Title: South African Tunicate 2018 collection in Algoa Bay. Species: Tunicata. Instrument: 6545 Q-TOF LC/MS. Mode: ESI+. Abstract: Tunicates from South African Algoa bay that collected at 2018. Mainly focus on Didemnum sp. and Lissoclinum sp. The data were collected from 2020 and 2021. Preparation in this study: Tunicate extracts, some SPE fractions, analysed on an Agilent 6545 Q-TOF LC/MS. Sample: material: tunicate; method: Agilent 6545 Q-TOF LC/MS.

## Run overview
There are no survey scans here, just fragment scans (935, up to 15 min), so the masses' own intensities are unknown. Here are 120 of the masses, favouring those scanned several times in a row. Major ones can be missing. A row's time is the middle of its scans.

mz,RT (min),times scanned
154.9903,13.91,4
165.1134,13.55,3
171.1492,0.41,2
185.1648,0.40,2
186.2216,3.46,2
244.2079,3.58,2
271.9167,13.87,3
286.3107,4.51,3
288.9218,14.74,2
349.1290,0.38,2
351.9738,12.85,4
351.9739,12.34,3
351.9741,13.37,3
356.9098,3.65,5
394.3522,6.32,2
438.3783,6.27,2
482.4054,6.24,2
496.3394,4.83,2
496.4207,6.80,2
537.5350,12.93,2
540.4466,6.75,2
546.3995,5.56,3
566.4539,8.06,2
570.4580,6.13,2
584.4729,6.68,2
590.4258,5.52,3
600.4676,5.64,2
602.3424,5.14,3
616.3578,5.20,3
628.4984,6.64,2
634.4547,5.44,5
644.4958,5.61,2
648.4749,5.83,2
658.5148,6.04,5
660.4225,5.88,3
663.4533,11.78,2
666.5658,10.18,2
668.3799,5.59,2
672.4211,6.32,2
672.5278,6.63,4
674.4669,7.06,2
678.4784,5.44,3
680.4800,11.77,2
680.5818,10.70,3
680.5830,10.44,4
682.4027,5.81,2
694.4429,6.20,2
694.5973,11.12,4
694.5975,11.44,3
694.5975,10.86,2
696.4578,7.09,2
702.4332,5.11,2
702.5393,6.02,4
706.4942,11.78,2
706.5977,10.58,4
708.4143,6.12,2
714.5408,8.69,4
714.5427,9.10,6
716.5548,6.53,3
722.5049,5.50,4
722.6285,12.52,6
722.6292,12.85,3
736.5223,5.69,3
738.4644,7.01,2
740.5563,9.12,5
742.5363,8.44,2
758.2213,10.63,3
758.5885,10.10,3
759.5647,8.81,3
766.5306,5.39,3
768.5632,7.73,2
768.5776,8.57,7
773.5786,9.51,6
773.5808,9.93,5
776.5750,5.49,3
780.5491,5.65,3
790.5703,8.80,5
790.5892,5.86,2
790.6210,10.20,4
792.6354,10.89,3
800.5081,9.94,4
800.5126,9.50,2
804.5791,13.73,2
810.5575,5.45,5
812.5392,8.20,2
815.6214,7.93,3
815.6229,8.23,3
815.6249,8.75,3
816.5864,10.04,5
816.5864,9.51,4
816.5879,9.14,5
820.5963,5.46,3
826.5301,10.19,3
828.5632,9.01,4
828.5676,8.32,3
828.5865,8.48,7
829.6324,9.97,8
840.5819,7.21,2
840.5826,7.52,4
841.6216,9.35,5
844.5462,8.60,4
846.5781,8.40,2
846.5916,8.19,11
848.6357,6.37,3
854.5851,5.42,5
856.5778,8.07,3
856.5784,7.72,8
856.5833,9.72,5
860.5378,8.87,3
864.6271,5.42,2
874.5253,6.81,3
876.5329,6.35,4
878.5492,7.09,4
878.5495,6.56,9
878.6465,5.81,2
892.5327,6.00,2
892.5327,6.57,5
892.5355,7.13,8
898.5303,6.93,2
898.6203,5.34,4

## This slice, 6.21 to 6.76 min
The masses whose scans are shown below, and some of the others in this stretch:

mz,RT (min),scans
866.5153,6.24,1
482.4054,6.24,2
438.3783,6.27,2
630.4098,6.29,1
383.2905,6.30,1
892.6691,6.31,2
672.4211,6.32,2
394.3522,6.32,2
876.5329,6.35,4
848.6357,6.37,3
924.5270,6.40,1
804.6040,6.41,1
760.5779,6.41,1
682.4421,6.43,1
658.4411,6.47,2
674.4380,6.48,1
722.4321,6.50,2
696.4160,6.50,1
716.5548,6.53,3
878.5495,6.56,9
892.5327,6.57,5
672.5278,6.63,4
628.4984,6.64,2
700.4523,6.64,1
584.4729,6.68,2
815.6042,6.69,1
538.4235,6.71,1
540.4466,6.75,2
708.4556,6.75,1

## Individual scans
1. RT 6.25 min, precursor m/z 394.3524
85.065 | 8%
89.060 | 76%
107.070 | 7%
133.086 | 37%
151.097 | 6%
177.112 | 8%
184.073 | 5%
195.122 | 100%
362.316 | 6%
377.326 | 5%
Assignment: Ion C21H48NO5+, likely [M+NH4]+ of C21H44O5; structure open. Estimated probability 0.97. Likely class: Organooxygen compounds.
Candidates for C21H44O5 [M+NH4]+, with the chance of each: 2-[2-[2-(2-tridecoxyethoxy)ethoxy]ethoxy]ethanol, CCCCCCCCCCCCCOCCOCCOCCOCCO: 0.13 | 2-[2-[2-(2-tridecan-7-yloxyethoxy)ethoxy]ethoxy]ethanol, CCCCCCC(CCCCCC)OCCOCCOCCOCCO: 0.06 | CCCCCCCCCCCC(C)OCCOCCOCCOCCO (in silico): 0.04 | not listed: 0.77
Peak assignments: 85.065: C5H9O+ | 107.070: C4H11O3+ | 151.097: C6H15O4+ | 195.122: C8H19O5+ | 377.326: C21H45O5+ loss of NH3

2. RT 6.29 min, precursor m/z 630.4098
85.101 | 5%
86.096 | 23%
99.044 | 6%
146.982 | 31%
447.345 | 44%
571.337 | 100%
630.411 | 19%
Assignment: Ion C31H62NNaO8P+, likely [M+Na]+ of C31H62NO8P; structure open. Estimated probability 0.97. Likely class: Glycerophospholipids.
Peak assignments: 85.101: C6H13+ | 86.096: C5H12N+ | 99.044: C5H7O2+ | 146.982: C2H5NaO4P+ | 571.337: C28H53NaO8P+ loss of C3H9N | 630.411: C31H62NNaO8P+ (precursor)

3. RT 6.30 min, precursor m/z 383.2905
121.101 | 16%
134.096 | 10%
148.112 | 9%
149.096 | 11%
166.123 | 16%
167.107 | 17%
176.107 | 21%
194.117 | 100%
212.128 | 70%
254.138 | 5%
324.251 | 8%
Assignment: Ion C21H39N2O4+, likely [M+NH4]+ of C21H35NO4; structure open. Estimated probability 0.98.
Peak assignments: 121.101: C9H13+ | 134.096: C9H12N+ | 148.112: C10H14N+ | 149.096: C10H13O+ | 166.123: C10H16NO+ | 167.107: C10H15O2+ | 176.107: C11H14NO+ | 194.117: C11H16NO2+ | 212.128: C11H18NO3+ | 254.138: C13H20NO4+

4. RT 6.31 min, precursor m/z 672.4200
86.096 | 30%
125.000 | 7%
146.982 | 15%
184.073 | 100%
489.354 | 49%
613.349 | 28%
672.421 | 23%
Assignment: Ion formula probably C33H64NNaO9P+. Estimated probability 0.63.
Peak assignments: 86.096: C5H12N+ | 146.982: C2H5NaO4P+ | 489.354: C28H50NaO5+ | 613.349: C30H55NaO9P+ loss of C3H9N | 672.421: C33H64NNaO9P+ (precursor)

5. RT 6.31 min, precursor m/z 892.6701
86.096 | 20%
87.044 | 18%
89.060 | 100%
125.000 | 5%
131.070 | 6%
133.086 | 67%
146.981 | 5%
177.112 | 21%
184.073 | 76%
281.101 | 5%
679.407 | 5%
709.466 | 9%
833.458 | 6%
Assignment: Low-mass fragments fit 133.086 C6H13O3+, 89.060 C4H9O2+, 87.044 C4H7O2+, 86.096 C5H12N+. Possible markers: 133.086 (polyethylene glycol unit), 89.060 (polyethylene glycol unit).

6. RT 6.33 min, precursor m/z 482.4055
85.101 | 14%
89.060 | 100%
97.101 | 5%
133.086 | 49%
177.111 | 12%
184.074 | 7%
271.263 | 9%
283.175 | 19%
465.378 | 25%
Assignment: Ion C25H56NO7+, likely [M+NH4]+ of C25H52O7; structure open. Estimated probability 0.97. Likely class: Organooxygen compounds.
Peak assignments: 85.101: C6H13+ | 97.101: C7H13+ | 283.175: C12H27O7+ | 465.378: C25H53O7+ loss of NH3

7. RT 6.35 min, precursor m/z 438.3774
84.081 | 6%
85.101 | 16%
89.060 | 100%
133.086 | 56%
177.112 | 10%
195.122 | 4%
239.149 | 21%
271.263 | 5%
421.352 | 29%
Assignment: Ion C23H52NO6+, likely [M+NH4]+ of C23H48O6; structure open. Estimated probability 0.98. Likely class: Organooxygen compounds.
Peak assignments: 85.101: C6H13+ | 195.122: C8H19O5+ | 239.149: C10H23O6+ | 421.352: C23H49O6+ loss of NH3

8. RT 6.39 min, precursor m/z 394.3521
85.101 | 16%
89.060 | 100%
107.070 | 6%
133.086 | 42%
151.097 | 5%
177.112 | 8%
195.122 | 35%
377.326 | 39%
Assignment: Ion C21H48NO5+, likely [M+NH4]+ of C21H44O5; structure open. Estimated probability 0.94. Likely class: Organooxygen compounds.
Candidates for C21H44O5 [M+NH4]+, with the chance of each: 2-[2-[2-(2-tridecoxyethoxy)ethoxy]ethoxy]ethanol, CCCCCCCCCCCCCOCCOCCOCCOCCO: 0.13 | 2-[2-[2-(2-tridecan-7-yloxyethoxy)ethoxy]ethoxy]ethanol, CCCCCCC(CCCCCC)OCCOCCOCCOCCO: 0.06 | CCCCCCCCCCCC(C)OCCOCCOCCOCCO (in silico): 0.04 | not listed: 0.77
Peak assignments: 85.101: C6H13+ | 107.070: C4H11O3+ | 151.097: C6H15O4+ | 195.122: C8H19O5+ | 377.326: C21H45O5+ loss of NH3

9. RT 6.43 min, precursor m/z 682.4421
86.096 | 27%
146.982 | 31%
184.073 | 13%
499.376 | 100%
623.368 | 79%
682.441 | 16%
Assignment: Ion C35H66NNaO8P+, likely [M+Na]+ of C35H66NO8P; structure open. Estimated probability 0.97. Likely class: Glycerophospholipids.
Peak assignments: 86.096: C5H12N+ | 146.982: C2H5NaO4P+ | 623.368: C32H57NaO8P+ loss of C3H9N | 682.441: C35H66NNaO8P+ (precursor)

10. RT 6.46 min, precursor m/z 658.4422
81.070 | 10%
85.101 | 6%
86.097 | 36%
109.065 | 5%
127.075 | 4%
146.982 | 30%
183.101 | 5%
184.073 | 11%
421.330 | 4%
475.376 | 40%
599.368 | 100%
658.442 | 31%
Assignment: Ion C33H66NNaO8P+, likely [M+Na]+ of C33H66NO8P; structure open. Estimated probability 0.97. Likely class: Glycerophospholipids.
Peak assignments: 81.070: C6H9+ | 85.101: C6H13+ | 86.097: C5H12N+ | 109.065: C7H9O+ | 127.075: C7H11O2+ | 146.982: C2H5NaO4P+ | 183.101: C10H15O3+ | 599.368: C30H57NaO8P+ loss of C3H9N | 658.442: C33H66NNaO8P+ (precursor)

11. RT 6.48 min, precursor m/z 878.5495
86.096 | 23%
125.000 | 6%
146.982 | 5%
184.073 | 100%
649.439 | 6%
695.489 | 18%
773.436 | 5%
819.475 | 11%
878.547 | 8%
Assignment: Neutral losses: C3H9N to 819.475. Low-mass fragments fit 86.096 C5H12N+.

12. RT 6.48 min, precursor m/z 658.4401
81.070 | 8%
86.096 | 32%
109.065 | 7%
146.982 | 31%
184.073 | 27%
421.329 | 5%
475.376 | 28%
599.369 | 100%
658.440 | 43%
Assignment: Ion C33H66NNaO8P+, likely [M+Na]+ of C33H66NO8P; structure open. Estimated probability 0.97. Likely class: Glycerophospholipids.
Peak assignments: 81.070: C6H9+ | 86.096: C5H12N+ | 109.065: C7H9O+ | 146.982: C2H5NaO4P+ | 599.369: C30H57NaO8P+ loss of C3H9N | 658.440: C33H66NNaO8P+ (precursor)

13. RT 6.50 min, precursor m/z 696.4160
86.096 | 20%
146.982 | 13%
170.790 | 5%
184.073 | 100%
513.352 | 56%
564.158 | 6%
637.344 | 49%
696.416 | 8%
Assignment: Neutral losses: C3H9N to 637.344. Low-mass fragments fit 86.096 C5H12N+.

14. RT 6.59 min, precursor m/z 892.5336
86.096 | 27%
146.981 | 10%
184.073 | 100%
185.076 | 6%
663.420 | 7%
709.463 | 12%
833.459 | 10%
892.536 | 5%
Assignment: Neutral losses: C3H9N to 833.459. Low-mass fragments fit 86.096 C5H12N+.

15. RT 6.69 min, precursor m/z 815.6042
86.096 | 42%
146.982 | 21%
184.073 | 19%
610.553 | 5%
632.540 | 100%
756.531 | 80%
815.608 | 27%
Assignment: A weak lead: SM 41:5;O2, C46H85N2O6P, [M+Na]+. Estimated probability 0.97.
Peak assignments: 86.096: C5H12N+ | 146.982: C2H5NaO4P+ | 756.531: C43H76NNaO6P+ loss of C3H9N | 815.608: C46H85N2NaO6P+ (precursor)

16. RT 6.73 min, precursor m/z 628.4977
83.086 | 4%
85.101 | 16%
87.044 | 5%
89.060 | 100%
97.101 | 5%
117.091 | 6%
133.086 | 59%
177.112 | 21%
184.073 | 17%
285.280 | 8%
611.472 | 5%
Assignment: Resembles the [M+NH4]+ spectrum of Polidocanol (CCCCCCCCCCCCOCCOCCOCCOCCOCCOCCOCCOCCOCCO, m/z 600.4681); the precursor differs by +C2H4. That gives C32H66O10 ([M+NH4]+). Suggests C2H4 more (chain two carbons longer, or two methyls). The scaffold is a hypothesis.
Peak assignments: 83.086: C6H11+ | 85.101: C6H13+ | 87.044: C4H7O2+ | 89.060: C4H9O2+ | 97.101: C7H13+ | 117.091: C6H13O2+ | 133.086: C6H13O3+ | 177.112: C8H17O4+ | 285.280: C18H37O2+ | 611.472: C32H67O10+ loss of NH3

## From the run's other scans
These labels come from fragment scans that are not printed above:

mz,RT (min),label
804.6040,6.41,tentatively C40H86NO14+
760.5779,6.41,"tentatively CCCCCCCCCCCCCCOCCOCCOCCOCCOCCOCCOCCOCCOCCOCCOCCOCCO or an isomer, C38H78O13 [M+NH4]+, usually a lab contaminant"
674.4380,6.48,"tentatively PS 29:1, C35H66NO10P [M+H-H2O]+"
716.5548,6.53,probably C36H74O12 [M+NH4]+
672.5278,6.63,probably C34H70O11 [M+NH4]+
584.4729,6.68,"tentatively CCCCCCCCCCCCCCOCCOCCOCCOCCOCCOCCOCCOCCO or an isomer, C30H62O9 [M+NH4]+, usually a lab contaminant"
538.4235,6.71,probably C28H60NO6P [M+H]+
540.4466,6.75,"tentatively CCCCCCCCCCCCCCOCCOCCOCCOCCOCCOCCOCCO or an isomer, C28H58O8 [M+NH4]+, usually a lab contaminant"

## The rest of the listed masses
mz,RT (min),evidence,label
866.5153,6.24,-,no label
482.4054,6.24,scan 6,"probably C25H52O7 [M+NH4]+, in a PEG-type series, so probably a contaminant"
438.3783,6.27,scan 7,"probably C23H48O6 [M+NH4]+, in a PEG-type series, so probably a contaminant"
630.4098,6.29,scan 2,probably C31H62NO8P [M+Na]+
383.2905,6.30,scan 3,probably C21H35NO4 [M+NH4]+
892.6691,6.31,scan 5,no label
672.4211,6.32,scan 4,tentatively C33H64NNaO9P+
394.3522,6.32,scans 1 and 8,"probably C21H44O5 [M+NH4]+, in a PEG-type series, so probably a contaminant"
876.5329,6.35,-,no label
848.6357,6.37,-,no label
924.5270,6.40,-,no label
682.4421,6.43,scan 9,probably C35H66NO8P [M+Na]+
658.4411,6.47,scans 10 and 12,probably C33H66NO8P [M+Na]+
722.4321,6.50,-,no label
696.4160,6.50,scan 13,no label
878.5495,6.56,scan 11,no label
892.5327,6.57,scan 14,no label
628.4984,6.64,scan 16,"probably C32H66O10 [M+NH4]+, in a PEG-type series, so probably a contaminant"
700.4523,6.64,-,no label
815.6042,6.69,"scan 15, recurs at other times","tentatively SM 41:5;O2, C46H85N2O6P [M+Na]+ (perhaps background, or a peak's tail)"
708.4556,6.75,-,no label